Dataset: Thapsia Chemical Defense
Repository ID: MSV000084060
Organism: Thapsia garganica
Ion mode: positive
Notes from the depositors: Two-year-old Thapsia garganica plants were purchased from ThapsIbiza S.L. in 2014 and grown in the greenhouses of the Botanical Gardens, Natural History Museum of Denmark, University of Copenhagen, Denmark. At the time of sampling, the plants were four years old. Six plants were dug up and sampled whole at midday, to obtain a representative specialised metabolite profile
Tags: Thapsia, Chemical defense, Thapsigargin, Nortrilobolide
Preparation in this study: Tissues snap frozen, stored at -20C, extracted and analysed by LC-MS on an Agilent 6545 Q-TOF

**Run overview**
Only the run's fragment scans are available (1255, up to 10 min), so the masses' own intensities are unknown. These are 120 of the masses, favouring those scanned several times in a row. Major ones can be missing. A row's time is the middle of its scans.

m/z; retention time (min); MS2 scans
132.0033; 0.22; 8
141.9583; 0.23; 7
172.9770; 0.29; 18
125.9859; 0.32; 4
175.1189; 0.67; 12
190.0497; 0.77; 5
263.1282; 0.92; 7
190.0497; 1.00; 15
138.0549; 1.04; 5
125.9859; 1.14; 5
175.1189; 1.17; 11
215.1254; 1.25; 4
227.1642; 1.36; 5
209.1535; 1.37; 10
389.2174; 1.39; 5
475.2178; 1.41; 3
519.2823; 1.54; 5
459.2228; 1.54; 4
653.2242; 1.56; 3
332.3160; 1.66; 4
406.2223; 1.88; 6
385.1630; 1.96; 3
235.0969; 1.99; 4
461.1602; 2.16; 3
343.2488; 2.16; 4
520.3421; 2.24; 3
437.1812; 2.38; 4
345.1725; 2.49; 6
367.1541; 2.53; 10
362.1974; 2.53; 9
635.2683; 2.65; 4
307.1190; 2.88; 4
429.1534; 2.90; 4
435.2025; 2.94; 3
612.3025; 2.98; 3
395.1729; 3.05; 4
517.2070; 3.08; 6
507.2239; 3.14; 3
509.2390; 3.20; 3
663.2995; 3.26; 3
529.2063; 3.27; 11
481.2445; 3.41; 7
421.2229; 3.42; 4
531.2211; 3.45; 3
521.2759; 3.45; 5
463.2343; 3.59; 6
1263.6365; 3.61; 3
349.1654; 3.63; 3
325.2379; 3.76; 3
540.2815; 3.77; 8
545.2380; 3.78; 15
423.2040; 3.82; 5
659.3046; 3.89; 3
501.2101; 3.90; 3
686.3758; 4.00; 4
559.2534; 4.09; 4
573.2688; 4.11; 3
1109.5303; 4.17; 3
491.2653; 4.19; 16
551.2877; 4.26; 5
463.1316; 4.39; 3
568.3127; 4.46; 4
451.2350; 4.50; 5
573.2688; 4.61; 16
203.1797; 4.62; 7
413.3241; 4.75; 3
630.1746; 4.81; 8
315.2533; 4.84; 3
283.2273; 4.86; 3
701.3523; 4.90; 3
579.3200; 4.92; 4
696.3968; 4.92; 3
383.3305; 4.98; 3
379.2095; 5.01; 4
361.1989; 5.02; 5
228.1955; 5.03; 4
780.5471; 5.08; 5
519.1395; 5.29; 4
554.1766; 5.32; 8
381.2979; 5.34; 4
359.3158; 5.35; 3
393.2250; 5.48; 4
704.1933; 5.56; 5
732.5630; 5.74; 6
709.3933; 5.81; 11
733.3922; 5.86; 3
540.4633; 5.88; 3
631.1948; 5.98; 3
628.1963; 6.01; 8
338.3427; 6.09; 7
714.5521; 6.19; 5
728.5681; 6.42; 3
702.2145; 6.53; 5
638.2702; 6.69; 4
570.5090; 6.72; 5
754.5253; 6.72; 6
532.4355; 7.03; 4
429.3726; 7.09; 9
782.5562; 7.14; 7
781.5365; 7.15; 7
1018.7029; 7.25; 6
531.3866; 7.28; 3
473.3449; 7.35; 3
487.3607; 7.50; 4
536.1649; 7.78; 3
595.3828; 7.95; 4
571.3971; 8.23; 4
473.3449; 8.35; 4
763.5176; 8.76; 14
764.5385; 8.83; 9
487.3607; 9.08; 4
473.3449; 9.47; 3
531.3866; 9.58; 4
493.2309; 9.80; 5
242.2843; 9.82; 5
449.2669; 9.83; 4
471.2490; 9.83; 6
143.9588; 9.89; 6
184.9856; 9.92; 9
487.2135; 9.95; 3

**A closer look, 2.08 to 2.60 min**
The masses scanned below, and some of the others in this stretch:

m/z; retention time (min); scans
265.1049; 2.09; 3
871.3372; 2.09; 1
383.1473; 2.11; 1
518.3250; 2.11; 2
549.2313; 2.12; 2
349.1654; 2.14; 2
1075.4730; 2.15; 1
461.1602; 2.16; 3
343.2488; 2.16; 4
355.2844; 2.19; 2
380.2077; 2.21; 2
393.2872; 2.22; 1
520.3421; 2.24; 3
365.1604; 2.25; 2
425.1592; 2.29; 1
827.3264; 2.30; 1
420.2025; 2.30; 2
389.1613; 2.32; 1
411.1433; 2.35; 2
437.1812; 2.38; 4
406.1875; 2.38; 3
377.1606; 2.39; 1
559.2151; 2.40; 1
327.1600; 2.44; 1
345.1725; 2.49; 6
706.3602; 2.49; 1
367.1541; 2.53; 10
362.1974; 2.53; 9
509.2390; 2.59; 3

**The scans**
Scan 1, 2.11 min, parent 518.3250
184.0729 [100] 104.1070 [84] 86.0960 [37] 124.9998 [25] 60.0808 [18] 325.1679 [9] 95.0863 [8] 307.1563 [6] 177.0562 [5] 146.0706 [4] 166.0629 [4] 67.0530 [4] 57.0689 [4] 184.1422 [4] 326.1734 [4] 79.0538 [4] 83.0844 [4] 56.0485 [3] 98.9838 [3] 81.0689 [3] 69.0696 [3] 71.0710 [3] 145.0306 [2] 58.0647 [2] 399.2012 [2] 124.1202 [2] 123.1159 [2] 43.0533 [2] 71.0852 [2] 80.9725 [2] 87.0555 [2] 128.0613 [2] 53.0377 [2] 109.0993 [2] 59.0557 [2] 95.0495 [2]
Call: Level 3: LPC 18:3 | C26H48NO7P | [M+H]+. The chain is known only by its carbons and double bonds.
Peaks:
- 60.0808: C3H10N+
- 86.0960: C5H12N+
- 95.0863: C7H11+
- 104.1070: C5H14NO+
- 124.9998: C2H6O4P+
- 184.0729: C5H15NO4P+

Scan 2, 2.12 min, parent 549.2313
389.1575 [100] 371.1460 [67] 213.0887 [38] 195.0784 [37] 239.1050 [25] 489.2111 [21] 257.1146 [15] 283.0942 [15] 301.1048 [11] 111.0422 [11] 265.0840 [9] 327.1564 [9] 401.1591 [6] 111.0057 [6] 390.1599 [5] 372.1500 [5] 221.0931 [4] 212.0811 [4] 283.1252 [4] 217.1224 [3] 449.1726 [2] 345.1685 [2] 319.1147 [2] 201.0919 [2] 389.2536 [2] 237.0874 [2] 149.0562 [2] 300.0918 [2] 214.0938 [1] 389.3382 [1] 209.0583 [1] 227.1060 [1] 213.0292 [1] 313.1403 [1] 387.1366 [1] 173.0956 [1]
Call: Ion C26H38NaO11+, likely [M+Na]+ of C26H38O11; structure open. (p = 0.76).
Peaks:
- 111.0057: C3H4NaO3+
- 111.0422: C4H8NaO2+
- 195.0784: C12H12NaO+
- 213.0887: C12H14NaO2+
- 221.0931: C14H14NaO+
- 239.1050: C16H15O2+
- 257.1146: C14H18NaO3+
- 371.1460: C19H24NaO6+
- 489.2111: C26H33O9+

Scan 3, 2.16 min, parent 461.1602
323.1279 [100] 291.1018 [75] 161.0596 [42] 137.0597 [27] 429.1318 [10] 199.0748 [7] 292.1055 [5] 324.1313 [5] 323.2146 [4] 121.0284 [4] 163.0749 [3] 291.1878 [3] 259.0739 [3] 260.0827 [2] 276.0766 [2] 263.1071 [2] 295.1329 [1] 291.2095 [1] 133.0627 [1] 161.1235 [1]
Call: Ion C27H25O7+, likely [M+H]+ of C27H24O7; structure open. (p = 0.86).
Peaks:
- 137.0597: C8H9O2+
- 161.0596: C10H9O2+
- 199.0748: C13H11O2+
- 291.1018: C19H15O3+
- 323.1279: C20H19O4+
- 429.1318: C26H21O6+ loss of CH4O

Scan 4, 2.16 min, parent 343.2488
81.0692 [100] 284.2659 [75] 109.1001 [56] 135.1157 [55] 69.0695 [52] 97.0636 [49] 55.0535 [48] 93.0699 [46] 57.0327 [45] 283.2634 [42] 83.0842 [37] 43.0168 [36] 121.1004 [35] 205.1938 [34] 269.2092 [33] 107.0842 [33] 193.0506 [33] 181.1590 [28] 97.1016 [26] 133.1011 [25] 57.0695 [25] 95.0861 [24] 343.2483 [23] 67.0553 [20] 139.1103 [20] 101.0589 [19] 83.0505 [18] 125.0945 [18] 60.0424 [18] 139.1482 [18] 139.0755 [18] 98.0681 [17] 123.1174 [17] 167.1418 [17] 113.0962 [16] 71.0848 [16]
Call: Composition C19H35O5+; not identified further. (p = 0.98).
Peaks:
- 43.0168: C2H3O+
- 55.0535: C4H7+
- 57.0327: C3H5O+
- 57.0695: C4H9+
- 69.0695: C5H9+
- 71.0848: C5H11+
- 81.0692: C6H9+
- 93.0699: C7H9+
- 95.0861: C7H11+
- 97.0636: C6H9O+
- 97.1016: C7H13+
- 101.0589: C5H9O2+
- 109.1001: C8H13+
- 113.0962: C7H13O+
- 121.1004: C9H13+
- 123.1174: C9H15+
- 133.1011: C10H13+
- 135.1157: C10H15+
- 139.0755: C8H11O2+
- 139.1482: C10H19+
- 167.1418: C11H19O+
- 181.1590: C12H21O+
- 205.1938: C15H25+
- 269.2092: C16H29O3+ loss of C3H6O2
- 343.2483: precursor

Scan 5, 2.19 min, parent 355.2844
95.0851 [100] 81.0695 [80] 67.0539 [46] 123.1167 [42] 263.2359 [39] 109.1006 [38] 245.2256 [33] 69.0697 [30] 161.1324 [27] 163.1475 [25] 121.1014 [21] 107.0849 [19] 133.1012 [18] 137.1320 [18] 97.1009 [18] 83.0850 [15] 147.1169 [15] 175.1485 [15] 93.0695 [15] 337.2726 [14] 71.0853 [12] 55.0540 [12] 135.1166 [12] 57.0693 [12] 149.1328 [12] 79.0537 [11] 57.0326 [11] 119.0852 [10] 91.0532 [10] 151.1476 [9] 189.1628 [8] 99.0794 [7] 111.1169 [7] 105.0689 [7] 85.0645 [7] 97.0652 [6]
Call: Tentative: MG 18:2 (C21H38O4, [M+H]+). The chain is known only by its carbons and double bonds.
Peaks:
- 79.0537: C6H7+
- 81.0695: C6H9+
- 83.0850: C6H11+
- 91.0532: C7H7+
- 93.0695: C7H9+
- 95.0851: C7H11+
- 97.0652: C6H9O+
- 97.1009: C7H13+
- 99.0794: C6H11O+
- 105.0689: C8H9+
- 107.0849: C8H11+
- 109.1006: C8H13+
- 111.1169: C8H15+
- 119.0852: C9H11+
- 121.1014: C9H13+
- 123.1167: C9H15+
- 133.1012: C10H13+
- 135.1166: C10H15+
- 137.1320: C10H17+
- 147.1169: C11H15+
- 149.1328: C11H17+
- 151.1476: C11H19+
- 161.1324: C12H17+
- 163.1475: C12H19+
- 175.1485: C13H19+
- 189.1628: C14H21+
- 245.2256: C18H29+
- 263.2359: C18H31O+ loss of C3H8O3
- 337.2726: C21H37O3+ loss of H2O

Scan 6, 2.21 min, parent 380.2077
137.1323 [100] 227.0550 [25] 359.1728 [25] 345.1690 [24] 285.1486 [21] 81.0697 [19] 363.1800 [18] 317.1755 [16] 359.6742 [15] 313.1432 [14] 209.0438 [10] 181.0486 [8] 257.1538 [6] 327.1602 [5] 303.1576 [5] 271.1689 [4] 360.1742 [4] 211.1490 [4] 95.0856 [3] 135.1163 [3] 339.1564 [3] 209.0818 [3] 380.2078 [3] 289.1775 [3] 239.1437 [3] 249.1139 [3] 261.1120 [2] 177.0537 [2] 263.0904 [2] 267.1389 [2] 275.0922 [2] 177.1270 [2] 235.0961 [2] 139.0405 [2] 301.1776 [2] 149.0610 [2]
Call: Composition C20H30NO6+; not identified further. (p = 0.99).
Peaks:
- 81.0697: C6H9+
- 137.1323: C10H17+
- 181.0486: C9H9O4+
- 209.0438: C10H9O5+
- 227.0550: C10H11O6+
- 257.1538: C17H21O2+
- 271.1689: C18H23O2+
- 285.1486: C18H21O3+
- 303.1576: C18H23O4+ loss of C2H7NO2
- 313.1432: C19H21O4+
- 317.1755: C19H25O4+ loss of CH5NO2
- 345.1690: C20H25O5+ loss of H2O + NH3
- 363.1800: C20H27O6+ loss of NH3
- 380.2078: precursor

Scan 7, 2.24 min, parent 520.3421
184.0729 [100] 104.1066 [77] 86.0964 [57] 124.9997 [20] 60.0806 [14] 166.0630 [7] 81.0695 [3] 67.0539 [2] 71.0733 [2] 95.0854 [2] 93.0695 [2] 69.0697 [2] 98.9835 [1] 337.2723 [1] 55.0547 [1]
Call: Lipid: LPC 18:2 (C26H50NO7P, [M+H]+). The chain is known only by its carbons and double bonds.
Peaks:
- 60.0806: C3H10N+
- 86.0964: C5H12N+
- 104.1066: C5H14NO+
- 124.9997: C2H6O4P+
- 166.0630: C5H13NO3P+
- 184.0729: C5H15NO4P+

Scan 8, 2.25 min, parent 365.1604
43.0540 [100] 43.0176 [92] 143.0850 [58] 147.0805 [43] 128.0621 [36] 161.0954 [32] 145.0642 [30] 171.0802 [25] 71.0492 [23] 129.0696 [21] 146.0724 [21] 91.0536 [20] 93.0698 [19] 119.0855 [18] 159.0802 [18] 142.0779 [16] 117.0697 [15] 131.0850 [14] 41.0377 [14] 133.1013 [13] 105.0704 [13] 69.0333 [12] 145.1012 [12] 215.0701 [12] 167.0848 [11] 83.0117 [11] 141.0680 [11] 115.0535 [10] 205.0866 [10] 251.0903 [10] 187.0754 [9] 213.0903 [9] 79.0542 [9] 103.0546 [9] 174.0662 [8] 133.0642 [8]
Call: Ion C19H25O7+, likely [M+H]+ of C19H24O7; structure open. (p = 0.94).
Peaks:
- 41.0377: C3H5+
- 43.0176: C2H3O+
- 43.0540: C3H7+
- 69.0333: C4H5O+
- 71.0492: C4H7O+
- 79.0542: C6H7+
- 83.0117: C4H3O2+
- 91.0536: C7H7+
- 93.0698: C7H9+
- 103.0546: C8H7+
- 105.0704: C8H9+
- 115.0535: C9H7+
- 117.0697: C9H9+
- 119.0855: C9H11+
- 128.0621: C10H8+•
- 129.0696: C10H9+
- 131.0850: C10H11+
- 133.0642: C9H9O+
- 133.1013: C10H13+
- 142.0779: C11H10+•
- 143.0850: C11H11+
- 145.0642: C10H9O+
- 145.1012: C11H13+
- 146.0724: C10H10O+•
- 147.0805: C10H11O+
- 159.0802: C11H11O+
- 161.0954: C11H13O+
- 167.0848: C13H11+
- 171.0802: C12H11O+
- 187.0754: C12H11O2+
- 213.0903: C14H13O2+
- 215.0701: C13H11O3+
- 251.0903: C13H15O5+

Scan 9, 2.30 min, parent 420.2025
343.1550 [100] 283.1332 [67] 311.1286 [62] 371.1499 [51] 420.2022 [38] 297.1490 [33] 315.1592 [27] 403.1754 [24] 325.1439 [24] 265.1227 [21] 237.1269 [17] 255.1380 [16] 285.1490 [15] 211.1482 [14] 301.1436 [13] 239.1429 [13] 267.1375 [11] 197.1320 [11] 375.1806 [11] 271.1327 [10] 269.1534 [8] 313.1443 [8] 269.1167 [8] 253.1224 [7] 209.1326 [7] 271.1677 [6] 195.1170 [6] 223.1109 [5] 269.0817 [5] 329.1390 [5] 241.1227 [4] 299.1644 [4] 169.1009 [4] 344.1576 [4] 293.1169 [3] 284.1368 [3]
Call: Ion C22H30NO7+, likely [M+NH4]+ of C22H26O7; structure open. (p = 0.96).
Possible structures for C22H26O7 [M+NH4]+ (probability):
- 0.08 C=C1CC23CC1CCC2C12OC(=O)C(C)(C4OC4C1OC(C)=O)C2C3C(=O)OC
- 0.07 C=CC1(C)CCC2C(C)(COC(C)=O)C3C=C4C=C(OC)OC(=O)C1C42OC3=O
- 0.85 other
Peaks:
- 195.1170: C15H15+
- 197.1320: C15H17+
- 209.1326: C16H17+
- 211.1482: C16H19+
- 223.1109: C16H15O+
- 237.1269: C17H17O+
- 239.1429: C17H19O+
- 241.1227: C16H17O2+
- 253.1224: C17H17O2+
- 255.1380: C17H19O2+
- 267.1375: C18H19O2+
- 269.1167: C17H17O3+
- 269.1534: C18H21O2+
- 271.1327: C17H19O3+
- 271.1677: C18H23O2+
- 283.1332: C18H19O3+
- 285.1490: C18H21O3+
- 297.1490: C19H21O3+
- 299.1644: C19H23O3+
- 301.1436: C18H21O4+
- 311.1286: C19H19O4+
- 313.1443: C19H21O4+
- 315.1592: C19H23O4+
- 325.1439: C20H21O4+
- 329.1390: C19H21O5+ loss of C3H9NO2
- 343.1550: C20H23O5+ loss of C2H7NO2
- 371.1499: C21H23O6+
- 375.1806: C21H27O6+ loss of CH3NO
- 403.1754: C22H27O7+ loss of NH3
- 420.2022: precursor

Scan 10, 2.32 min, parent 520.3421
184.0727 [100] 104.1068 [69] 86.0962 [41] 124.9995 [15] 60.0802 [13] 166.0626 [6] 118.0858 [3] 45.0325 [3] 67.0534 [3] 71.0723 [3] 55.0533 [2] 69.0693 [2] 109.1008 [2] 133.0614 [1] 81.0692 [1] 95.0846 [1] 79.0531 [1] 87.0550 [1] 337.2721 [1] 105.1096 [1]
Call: LPC 18:2, C26H50NO7P, [M+H]+; lysophosphatidylcholine by its class-specific fragments.
Peaks:
- 60.0802: C3H10N+
- 86.0962: C5H12N+
- 104.1068: C5H14NO+
- 124.9995: C2H6O4P+
- 166.0626: C5H13NO3P+
- 184.0727: C5H15NO4P+

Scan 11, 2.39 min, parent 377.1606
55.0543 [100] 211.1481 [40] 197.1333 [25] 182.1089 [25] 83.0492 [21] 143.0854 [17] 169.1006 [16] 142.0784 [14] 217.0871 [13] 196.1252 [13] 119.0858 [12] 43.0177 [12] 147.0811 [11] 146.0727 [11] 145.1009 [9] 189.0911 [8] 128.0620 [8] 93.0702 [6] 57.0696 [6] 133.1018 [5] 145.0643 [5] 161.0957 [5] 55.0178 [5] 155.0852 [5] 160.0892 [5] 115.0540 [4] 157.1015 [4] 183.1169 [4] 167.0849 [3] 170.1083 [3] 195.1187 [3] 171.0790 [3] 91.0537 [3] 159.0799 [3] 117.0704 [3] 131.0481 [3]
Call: Ion C20H25O7+, likely [M+H]+ of C20H24O7; structure open. (p = 0.92).
Peaks:
- 43.0177: C2H3O+
- 55.0178: C3H3O+
- 55.0543: C4H7+
- 57.0696: C4H9+
- 83.0492: C5H7O+
- 93.0702: C7H9+
- 115.0540: C9H7+
- 119.0858: C9H11+
- 133.1018: C10H13+
- 143.0854: C11H11+
- 145.0643: C10H9O+
- 145.1009: C11H13+
- 146.0727: C10H10O+•
- 155.0852: C12H11+
- 161.0957: C11H13O+
- 169.1006: C13H13+
- 182.1089: C14H14+•
- 189.0911: C12H13O2+
- 196.1252: C15H16+•
- 211.1481: C16H19+

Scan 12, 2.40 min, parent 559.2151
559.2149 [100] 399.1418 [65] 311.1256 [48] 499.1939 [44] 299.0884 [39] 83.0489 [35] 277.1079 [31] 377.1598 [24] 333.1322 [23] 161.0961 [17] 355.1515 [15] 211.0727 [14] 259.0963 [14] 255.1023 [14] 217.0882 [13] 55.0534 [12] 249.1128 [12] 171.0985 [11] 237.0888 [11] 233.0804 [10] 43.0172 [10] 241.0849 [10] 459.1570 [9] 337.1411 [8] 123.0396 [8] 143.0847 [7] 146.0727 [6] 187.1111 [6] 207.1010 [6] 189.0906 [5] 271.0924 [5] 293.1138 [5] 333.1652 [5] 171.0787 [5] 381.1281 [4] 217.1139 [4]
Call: Ion C27H36NaO11+, likely [M+Na]+ of C27H36O11; structure open. (p = 0.98).
Peaks:
- 43.0172: C2H3O+
- 55.0534: C4H7+
- 83.0489: C5H7O+
- 143.0847: C11H11+
- 161.0961: C11H13O+
- 171.0985: C7H16NaO3+
- 187.1111: C13H15O+
- 189.0906: C12H13O2+
- 207.1010: C12H15O3+
- 211.0727: C12H12NaO2+
- 233.0804: C13H13O4+
- 237.0888: C14H14NaO2+
- 241.0849: C15H13O3+
- 249.1128: C14H17O4+
- 255.1023: C16H15O3+
- 259.0963: C15H15O4+
- 271.0924: C14H16NaO4+
- 277.1079: C15H17O5+
- 293.1138: C17H18NaO3+
- 299.0884: C15H16NaO5+
- 333.1322: C18H21O6+
- 333.1652: C17H26NaO5+
- 377.1598: C20H25O7+
- 381.1281: C20H22NaO6+
- 559.2149: precursor

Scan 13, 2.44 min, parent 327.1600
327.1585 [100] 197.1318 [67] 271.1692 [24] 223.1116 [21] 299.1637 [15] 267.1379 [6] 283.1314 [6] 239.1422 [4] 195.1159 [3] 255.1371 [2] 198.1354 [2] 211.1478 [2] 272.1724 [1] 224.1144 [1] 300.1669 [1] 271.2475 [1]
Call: Tentative composition C20H23O4+. (p = 0.87).
Peaks:
- 195.1159: C15H15+
- 197.1318: C15H17+
- 223.1116: C16H15O+
- 239.1422: C17H19O+ loss of C3H4O3
- 267.1379: C18H19O2+ loss of C2H4O2
- 271.1692: C18H23O2+ loss of C2O2
- 283.1314: C18H19O3+ loss of C2H4O
- 299.1637: C19H23O3+ loss of CO
- 327.1585: precursor

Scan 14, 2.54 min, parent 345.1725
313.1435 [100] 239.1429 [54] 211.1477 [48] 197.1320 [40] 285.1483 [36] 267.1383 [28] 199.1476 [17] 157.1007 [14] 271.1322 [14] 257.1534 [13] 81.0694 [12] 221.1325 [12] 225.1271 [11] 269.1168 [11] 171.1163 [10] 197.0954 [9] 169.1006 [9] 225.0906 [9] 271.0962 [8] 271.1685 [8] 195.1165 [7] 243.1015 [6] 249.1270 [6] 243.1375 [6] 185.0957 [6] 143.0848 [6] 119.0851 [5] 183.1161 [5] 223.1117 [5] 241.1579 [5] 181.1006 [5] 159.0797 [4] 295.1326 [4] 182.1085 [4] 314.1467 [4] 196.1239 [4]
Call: Ion C20H25O5+, likely [M+H]+ of C20H24O5; structure open. (p = 0.71).
Peaks:
- 81.0694: C6H9+
- 119.0851: C9H11+
- 143.0848: C11H11+
- 157.1007: C12H13+
- 159.0797: C11H11O+
- 169.1006: C13H13+
- 171.1163: C13H15+
- 181.1006: C14H13+
- 183.1161: C14H15+
- 185.0957: C13H13O+
- 195.1165: C15H15+
- 197.0954: C14H13O+
- 197.1320: C15H17+
- 199.1476: C15H19+
- 211.1477: C16H19+
- 221.1325: C17H17+
- 223.1117: C16H15O+
- 225.0906: C15H13O2+
- 225.1271: C16H17O+
- 239.1429: C17H19O+
- 241.1579: C17H21O+
- 243.1015: C15H15O3+
- 243.1375: C16H19O2+
- 249.1270: C18H17O+
- 257.1534: C17H21O2+ loss of C3H4O3
- 267.1383: C18H19O2+ loss of C2H6O3
- 269.1168: C17H17O3+ loss of C3H8O2
- 271.0962: C16H15O4+ loss of C4H10O
- 271.1322: C17H19O3+ loss of C3H6O2
- 271.1685: C18H23O2+ loss of C2H2O3
- 285.1483: C18H21O3+ loss of C2H4O2
- 313.1435: C19H21O4+ loss of CH4O

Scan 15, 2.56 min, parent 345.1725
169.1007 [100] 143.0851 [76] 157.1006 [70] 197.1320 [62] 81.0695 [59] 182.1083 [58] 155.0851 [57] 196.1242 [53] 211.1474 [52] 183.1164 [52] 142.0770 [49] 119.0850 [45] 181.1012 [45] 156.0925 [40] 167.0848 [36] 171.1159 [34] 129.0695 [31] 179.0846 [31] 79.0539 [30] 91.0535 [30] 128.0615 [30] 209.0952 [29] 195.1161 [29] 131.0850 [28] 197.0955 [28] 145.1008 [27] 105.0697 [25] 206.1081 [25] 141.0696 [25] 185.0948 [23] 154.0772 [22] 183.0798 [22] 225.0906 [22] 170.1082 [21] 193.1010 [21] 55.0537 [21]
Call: Probably not a sample metabolite as such: calcium adduct ion, CaC17H27N3O2+. (p = 0.65)

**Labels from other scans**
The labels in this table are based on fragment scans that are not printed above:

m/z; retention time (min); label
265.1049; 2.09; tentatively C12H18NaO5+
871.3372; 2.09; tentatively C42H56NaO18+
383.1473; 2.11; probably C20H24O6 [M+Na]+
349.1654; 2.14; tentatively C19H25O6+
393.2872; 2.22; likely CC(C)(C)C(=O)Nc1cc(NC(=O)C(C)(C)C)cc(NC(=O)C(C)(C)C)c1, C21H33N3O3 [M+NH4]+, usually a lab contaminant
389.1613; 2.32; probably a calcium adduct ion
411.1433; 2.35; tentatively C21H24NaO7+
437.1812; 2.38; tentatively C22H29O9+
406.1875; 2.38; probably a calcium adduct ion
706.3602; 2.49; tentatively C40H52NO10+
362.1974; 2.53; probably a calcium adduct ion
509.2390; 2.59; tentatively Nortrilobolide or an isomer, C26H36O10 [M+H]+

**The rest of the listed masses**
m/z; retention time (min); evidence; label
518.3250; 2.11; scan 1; LPC 18:3, C26H48NO7P [M+H]+
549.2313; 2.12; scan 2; probably C26H38O11 [M+Na]+
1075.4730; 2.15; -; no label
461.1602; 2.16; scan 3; probably C27H24O7 [M+H]+
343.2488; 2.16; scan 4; C19H35O5+
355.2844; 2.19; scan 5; tentatively MG 18:2 or an isomer, C21H38O4 [M+H]+
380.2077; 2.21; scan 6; C20H30NO6+
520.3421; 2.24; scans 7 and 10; LPC 18:2, C26H50NO7P [M+H]+
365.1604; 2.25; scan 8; probably C19H24O7 [M+H]+
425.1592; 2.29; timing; probably [M+Na]+ of the molecule that gives 420.2025 (C22H26O7)
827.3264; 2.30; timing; probably [2M+Na]+ of the molecule that gives 420.2025 (C22H26O7)
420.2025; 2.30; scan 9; probably C22H26O7 [M+NH4]+
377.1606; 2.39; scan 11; probably C20H24O7 [M+H]+
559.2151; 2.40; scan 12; probably C27H36O11 [M+Na]+
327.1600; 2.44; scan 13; tentatively C20H23O4+
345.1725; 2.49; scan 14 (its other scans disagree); probably C20H24O5 [M+H]+
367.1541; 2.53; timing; probably [M+Na]+ of the molecule that gives 345.1725 (C20H24O5)

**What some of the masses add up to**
- At 2.30 min, 3 masses probably come from one molecule, C22H26O7: 420.2025 [M+NH4]+, 425.1592 [M+Na]+ and 827.3264 [2M+Na]+.
- At 2.49 min, 2 masses probably come from one molecule, C20H24O5: 345.1725 [M+H]+ and 367.1541 [M+Na]+.